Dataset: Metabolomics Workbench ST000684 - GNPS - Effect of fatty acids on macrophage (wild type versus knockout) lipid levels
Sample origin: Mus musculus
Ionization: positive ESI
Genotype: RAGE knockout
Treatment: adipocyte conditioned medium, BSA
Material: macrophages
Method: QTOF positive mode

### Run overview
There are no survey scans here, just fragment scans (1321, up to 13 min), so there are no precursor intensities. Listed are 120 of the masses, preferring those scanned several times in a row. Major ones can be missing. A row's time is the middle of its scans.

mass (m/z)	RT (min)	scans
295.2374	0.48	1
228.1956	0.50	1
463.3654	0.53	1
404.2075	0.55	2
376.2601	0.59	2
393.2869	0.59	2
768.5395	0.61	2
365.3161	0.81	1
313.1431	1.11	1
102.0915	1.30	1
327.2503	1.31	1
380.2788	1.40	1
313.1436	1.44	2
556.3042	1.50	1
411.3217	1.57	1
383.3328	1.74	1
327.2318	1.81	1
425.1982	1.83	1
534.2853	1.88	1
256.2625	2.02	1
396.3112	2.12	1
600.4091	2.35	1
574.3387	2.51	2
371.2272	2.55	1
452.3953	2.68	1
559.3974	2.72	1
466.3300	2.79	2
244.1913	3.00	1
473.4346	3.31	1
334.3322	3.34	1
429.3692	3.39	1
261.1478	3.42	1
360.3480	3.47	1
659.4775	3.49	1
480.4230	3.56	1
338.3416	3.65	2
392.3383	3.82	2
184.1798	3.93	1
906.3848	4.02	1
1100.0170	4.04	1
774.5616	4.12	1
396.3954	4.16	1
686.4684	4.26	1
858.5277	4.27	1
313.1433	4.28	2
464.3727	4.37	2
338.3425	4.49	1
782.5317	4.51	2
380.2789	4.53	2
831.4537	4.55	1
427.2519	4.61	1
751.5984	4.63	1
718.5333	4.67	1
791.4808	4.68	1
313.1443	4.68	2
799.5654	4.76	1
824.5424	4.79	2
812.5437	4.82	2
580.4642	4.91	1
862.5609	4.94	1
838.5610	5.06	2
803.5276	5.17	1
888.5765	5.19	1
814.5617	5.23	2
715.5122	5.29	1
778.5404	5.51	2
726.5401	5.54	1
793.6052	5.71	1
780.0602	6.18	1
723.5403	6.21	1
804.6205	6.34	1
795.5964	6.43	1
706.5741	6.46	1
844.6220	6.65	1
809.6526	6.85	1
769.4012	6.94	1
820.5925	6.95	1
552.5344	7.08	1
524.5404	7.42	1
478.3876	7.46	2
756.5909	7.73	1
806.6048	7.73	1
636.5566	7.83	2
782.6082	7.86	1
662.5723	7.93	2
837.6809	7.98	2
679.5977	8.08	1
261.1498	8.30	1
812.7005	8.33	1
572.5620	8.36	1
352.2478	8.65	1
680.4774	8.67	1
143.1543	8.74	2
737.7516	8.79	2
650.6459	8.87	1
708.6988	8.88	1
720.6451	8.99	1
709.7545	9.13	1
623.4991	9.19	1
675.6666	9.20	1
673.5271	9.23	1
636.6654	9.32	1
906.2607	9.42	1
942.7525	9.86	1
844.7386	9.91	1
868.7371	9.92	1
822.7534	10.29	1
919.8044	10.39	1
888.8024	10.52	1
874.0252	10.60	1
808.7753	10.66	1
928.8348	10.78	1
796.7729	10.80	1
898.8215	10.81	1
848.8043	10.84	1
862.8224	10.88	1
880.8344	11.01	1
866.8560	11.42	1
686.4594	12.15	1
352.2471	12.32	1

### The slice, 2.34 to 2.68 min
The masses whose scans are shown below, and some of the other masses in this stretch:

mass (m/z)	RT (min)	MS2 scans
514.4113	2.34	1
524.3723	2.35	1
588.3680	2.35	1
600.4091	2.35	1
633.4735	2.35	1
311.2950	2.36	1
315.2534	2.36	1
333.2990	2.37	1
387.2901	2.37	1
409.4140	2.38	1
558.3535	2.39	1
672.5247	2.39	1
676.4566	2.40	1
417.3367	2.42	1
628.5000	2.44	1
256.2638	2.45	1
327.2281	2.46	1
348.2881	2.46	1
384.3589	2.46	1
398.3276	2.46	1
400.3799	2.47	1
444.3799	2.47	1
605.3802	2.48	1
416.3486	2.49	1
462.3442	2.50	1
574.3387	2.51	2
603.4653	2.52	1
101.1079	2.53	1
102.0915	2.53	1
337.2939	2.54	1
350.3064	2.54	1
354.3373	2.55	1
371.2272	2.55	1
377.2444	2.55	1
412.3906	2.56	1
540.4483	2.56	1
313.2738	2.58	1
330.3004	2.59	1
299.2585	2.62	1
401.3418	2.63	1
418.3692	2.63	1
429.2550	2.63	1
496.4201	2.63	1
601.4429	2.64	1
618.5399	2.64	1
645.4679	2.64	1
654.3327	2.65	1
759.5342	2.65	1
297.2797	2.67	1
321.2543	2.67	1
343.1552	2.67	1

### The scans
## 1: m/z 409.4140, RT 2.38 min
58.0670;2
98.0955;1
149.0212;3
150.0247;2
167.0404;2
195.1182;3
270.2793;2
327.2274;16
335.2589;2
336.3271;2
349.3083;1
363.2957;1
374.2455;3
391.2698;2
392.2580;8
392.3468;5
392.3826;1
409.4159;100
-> Fragments with one fitting formula: 98.0955 C6H12N+. No formula scored well. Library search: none.

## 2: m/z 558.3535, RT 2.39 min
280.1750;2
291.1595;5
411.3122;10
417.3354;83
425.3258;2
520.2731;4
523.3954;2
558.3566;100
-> Level 3: LPE 24:4 | C29H52NO7P | [M+H]+.
Peak assignments: 558.3566 precursor | 417.3354 C27H45O3+ | 291.1595 C17H23O4+

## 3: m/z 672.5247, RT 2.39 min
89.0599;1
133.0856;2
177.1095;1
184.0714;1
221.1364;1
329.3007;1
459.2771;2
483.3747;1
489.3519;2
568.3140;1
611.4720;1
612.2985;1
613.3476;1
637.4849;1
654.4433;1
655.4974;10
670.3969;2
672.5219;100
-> Likely formula C34H70O11 ([M+NH4]+, ion C34H74NO11+). Likely class: Organooxygen compounds. This scan alone may not settle the call.
Peak assignments: 672.5219 precursor | 655.4974 C34H71O11+ loss of NH3 | 637.4849 C34H69O10+ loss of H2O + NH3 | 611.4720 C32H67O10+ loss of C2H7NO | 459.2771 C20H43O11+ | 133.0856 C6H13O3+ | 89.0599 C4H9O2+
Chance of each structure for C34H70O11 [M+NH4]+: CCCCCCCCCCCCCCOCCOCCOCCOCCOCCOCCOCCOCCOCCOCCO: 44% | not listed: 56%

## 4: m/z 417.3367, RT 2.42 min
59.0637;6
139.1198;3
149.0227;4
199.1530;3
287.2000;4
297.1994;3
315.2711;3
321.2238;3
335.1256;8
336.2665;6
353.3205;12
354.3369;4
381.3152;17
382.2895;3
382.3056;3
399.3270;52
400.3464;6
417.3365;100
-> Likely formula C27H44O3 ([M+H]+, ion C27H45O3+).
Peak assignments: 417.3365 precursor | 399.3270 C27H43O2+ loss of H2O | 381.3152 C27H41O+ loss of 2 H2O | 353.3205 C26H41+ loss of CH2O2 + H2O | 336.2665 C21H36O3+• | 287.2000 C19H27O2+ | 149.0227 C8H5O3+

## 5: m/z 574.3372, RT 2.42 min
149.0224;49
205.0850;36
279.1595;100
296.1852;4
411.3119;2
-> [2M+NH4]+ of C16H22O4; a weak lead is Dibutyl phthalate, CCCCOC(=O)c1ccccc1C(=O)OCCCC or something close to it. This ion alone may not settle the call.
Peak assignments: 296.1852 C16H26NO4+ | 279.1595 C16H23O4+ | 205.0850 C12H13O3+ | 149.0224 C8H5O3+

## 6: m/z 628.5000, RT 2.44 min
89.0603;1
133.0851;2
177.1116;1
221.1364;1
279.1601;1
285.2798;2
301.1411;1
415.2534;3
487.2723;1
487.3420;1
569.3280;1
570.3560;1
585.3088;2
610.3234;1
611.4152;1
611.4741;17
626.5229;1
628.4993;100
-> Likely formula C32H66O10 ([M+NH4]+, ion C32H70NO10+). This scan alone may not settle the call.
Peak assignments: 628.4993 precursor | 611.4741 C32H67O10+ loss of NH3 | 415.2534 C18H39O10+ | 285.2798 C18H37O2+ | 279.1601 C16H23O4+ | 177.1116 C8H17O4+ | 133.0851 C6H13O3+ | 89.0603 C4H9O2+
Chance of each structure for C32H66O10 [M+NH4]+: CCCCCCCCCCCCCCOCCOCCOCCOCCOCCOCCOCCOCCOCCO: 29% | not listed: 71%

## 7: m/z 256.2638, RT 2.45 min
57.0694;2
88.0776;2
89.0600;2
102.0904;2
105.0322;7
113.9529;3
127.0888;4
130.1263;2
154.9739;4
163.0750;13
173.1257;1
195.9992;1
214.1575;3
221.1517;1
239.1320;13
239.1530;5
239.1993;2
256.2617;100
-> Ion formula probably C16H34NO+. The call may need more than this one scan.

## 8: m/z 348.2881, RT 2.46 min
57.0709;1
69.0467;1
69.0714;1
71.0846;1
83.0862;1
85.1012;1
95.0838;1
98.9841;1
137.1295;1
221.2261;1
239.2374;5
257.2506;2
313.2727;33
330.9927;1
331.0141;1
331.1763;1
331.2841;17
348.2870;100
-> Ion formula probably C20H39NNaO2+. This ion alone may not settle the call.
Peak assignments: 348.2870 precursor | 239.2374 C16H31O+

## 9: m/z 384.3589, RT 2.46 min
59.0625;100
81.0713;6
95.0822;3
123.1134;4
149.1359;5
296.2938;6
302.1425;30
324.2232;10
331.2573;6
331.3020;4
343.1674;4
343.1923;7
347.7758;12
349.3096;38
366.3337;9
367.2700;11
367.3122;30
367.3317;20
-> Ion formula probably C22H46N3O2+. This scan alone may not settle the call.

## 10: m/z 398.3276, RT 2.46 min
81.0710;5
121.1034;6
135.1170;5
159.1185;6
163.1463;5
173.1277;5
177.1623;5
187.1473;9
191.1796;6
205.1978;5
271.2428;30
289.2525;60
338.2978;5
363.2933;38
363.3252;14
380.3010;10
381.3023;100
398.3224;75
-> Mass differences fit NH3 to 381.3023. Fragments with one fitting formula: 135.1170 C10H15+. No formula scored well. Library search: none.

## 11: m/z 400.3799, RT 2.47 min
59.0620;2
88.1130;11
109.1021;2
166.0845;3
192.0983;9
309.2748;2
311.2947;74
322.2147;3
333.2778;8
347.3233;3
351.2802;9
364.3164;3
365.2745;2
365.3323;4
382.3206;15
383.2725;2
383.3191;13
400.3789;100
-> Ion formula probably C24H50NO3+.
Peak assignments: 400.3789 precursor | 311.2947 C20H39O2+ loss of C4H11NO | 88.1130 C5H14N+
Chance of each structure: 2-hydroxyethyl-dimethyl-(2-octadecanoyloxyethyl)azanium, CCCCCCCCCCCCCCCCCC(=O)OCC[N+](C)(C)CCO as [M]+: 10% | 23-oxotetracosanoic acid, CC(=O)CCCCCCCCCCCCCCCCCCCCCC(=O)O as [M+NH4]+: 4% | not listed: 86%

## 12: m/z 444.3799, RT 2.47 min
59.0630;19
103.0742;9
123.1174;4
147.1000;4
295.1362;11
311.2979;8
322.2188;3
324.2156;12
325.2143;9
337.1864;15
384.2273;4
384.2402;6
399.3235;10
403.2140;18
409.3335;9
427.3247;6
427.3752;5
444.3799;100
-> Mass differences fit C2H7N to 399.3235. Fragments with one fitting formula: 123.1174 C9H15+. No formula scored well. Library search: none.

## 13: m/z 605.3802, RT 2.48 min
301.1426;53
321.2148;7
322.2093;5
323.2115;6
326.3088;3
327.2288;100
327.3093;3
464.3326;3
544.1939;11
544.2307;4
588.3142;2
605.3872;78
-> Candidate ion formulas, none certain: C33H53N2O8+, score 0.09. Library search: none.

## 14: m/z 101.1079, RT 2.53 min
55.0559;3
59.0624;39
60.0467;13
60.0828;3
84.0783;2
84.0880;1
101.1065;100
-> Ion formula C5H13N2+; adduct and structure open. This scan alone may not settle the call.

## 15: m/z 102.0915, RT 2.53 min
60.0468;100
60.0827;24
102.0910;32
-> Ion formula probably C5H12NO+.

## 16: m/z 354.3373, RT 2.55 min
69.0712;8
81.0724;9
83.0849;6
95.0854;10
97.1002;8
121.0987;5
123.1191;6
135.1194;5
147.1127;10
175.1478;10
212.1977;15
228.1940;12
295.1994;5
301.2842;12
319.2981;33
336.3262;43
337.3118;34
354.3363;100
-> Ion formula C22H44NO2+; adduct and structure open. This scan alone may not settle the call.
Peak assignments: 354.3363 precursor | 337.3118 C22H41O2+ loss of NH3 | 336.3262 C22H42NO+ loss of H2O | 319.2981 C22H39O+ loss of H2O + NH3 | 175.1478 C13H19+ | 97.1002 C7H13+ | 95.0854 C7H11+ | 83.0849 C6H11+
Chance of each structure for C22H43NO2 [M+H]+: 22-aminodocos-13-enoic acid, NCCCCCCCCC=CCCCCCCCCCCCC(=O)O: 14% | not listed: 86%

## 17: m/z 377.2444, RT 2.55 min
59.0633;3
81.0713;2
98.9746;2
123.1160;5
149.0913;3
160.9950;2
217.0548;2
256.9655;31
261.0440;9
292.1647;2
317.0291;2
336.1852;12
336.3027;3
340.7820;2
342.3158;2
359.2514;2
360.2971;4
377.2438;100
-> Fragments with one fitting formula: 149.0913 C5H13N2O3+. No formula scored well. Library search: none.

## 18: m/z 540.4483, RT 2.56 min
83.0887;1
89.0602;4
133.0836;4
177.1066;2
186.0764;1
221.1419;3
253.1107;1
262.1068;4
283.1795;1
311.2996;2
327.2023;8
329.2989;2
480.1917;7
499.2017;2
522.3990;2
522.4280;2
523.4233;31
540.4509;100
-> Ion formula probably C28H62NO8+. This scan alone may not settle the call.
Peak assignments: 540.4509 precursor | 523.4233 C28H59O8+ loss of NH3 | 327.2023 C14H31O8+ | 186.0764 C8H12NO4+
Chance of each structure for C28H58O8 [M+NH4]+: CCCCCCCCCCCCCCOCCOCCOCCOCCOCCOCCOCCO: 38% | not listed: 62%

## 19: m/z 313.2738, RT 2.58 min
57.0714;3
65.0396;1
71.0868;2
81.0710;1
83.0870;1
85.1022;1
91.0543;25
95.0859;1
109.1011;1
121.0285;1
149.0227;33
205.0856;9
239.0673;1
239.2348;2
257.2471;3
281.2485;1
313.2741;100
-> Ion formula C19H37O3+; adduct and structure open.

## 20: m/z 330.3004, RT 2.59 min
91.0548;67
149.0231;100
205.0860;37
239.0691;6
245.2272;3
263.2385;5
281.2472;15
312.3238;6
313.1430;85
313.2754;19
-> Ion formula C19H40NO3+; adduct and structure open.

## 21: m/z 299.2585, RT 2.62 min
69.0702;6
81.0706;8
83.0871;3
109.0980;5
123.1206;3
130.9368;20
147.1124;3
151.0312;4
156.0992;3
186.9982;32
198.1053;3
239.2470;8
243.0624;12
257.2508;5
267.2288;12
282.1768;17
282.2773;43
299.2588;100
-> Ion formula probably C18H35O3+.

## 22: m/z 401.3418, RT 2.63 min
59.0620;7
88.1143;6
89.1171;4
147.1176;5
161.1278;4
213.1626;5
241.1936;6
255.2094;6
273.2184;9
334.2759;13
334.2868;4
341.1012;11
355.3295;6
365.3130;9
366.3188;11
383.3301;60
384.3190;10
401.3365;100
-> Mass differences fit H2O to 383.3301. Fragments with one fitting formula: 147.1176 C11H15+. No formula scored well. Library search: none.

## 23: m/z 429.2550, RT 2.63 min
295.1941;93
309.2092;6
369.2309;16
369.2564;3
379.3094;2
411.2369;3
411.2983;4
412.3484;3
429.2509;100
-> Candidate ion formulas, none certain: C28H33N2O2+, score 0.11. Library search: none.

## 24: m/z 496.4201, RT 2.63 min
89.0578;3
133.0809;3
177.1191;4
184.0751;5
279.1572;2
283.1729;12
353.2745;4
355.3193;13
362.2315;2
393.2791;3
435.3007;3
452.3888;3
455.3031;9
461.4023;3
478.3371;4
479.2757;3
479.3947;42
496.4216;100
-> Ion formula probably C26H58NO7+.

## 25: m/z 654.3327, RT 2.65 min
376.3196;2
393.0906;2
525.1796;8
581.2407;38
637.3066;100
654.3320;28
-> [M+NH4]+ of C33H50O8P2; best candidate, uncertain: CC(C)(C)c1ccc(OP2(=O)OCC3(CO2)COP(=O)(Oc2ccc(C(C)(C)C)cc2C(C)(C)C)OC3)c(C(C)(C)C)c1.
Peak assignments: 654.3320 precursor | 637.3066 C33H51O8P2+ loss of NH3 | 581.2407 C29H43O8P2+ loss of C4H11N | 525.1796 C25H35O8P2+
Chance of each structure for C33H50O8P2 [M+NH4]+: CC(C)(C)c1ccc(OP2(=O)OCC3(CO2)COP(=O)(Oc2ccc(C(C)(C)C)cc2C(C)(C)C)OC3)c(C(C)(C)C)c1: 63% | not listed: 37%

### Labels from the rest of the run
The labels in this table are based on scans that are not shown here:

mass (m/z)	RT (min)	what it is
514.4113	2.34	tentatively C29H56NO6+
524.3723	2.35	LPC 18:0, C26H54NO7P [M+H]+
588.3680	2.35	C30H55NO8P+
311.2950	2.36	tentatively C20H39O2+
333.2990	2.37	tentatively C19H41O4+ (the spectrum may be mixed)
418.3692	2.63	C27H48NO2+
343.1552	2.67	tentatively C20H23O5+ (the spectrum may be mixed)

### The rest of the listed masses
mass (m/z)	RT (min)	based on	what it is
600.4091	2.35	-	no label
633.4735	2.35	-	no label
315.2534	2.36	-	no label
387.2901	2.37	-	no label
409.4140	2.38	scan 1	no label
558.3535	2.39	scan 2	LPE 24:4, C29H52NO7P [M+H]+
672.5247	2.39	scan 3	probably C34H70O11 [M+NH4]+
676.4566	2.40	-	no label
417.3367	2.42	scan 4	probably C27H44O3 [M+H]+
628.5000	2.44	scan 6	probably C32H66O10 [M+NH4]+
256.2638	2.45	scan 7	tentatively C16H34NO+
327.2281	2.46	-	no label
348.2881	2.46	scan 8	tentatively C20H39NNaO2+
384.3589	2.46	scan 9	tentatively C22H46N3O2+
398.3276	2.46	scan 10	no label
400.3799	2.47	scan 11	tentatively C24H50NO3+
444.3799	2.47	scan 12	no label
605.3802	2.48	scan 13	no label
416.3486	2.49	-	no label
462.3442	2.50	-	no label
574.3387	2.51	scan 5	tentatively Dibutyl phthalate or an isomer, C16H22O4 [2M+NH4]+, usually a lab contaminant
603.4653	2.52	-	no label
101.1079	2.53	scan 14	probably C5H13N2+
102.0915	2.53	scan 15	tentatively C5H12NO+
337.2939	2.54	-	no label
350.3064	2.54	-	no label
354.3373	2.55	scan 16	probably C22H44NO2+
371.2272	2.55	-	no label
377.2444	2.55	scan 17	no label
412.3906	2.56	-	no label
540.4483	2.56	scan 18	tentatively C28H62NO8+
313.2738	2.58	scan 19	probably C19H37O3+
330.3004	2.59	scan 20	probably C19H40NO3+
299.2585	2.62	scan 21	tentatively C18H35O3+
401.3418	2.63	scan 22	no label
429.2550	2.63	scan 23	no label
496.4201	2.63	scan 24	tentatively C26H58NO7+
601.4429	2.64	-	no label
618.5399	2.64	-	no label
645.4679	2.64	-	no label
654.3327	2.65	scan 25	tentatively CC(C)(C)c1ccc(OP2(=O)OCC3(CO2)COP(=O)(Oc2ccc(C(C)(C)C)cc2C(C)(C)C)OC3)c(C(C)(C)C)c1, C33H50O8P2 [M+NH4]+, usually a lab contaminant
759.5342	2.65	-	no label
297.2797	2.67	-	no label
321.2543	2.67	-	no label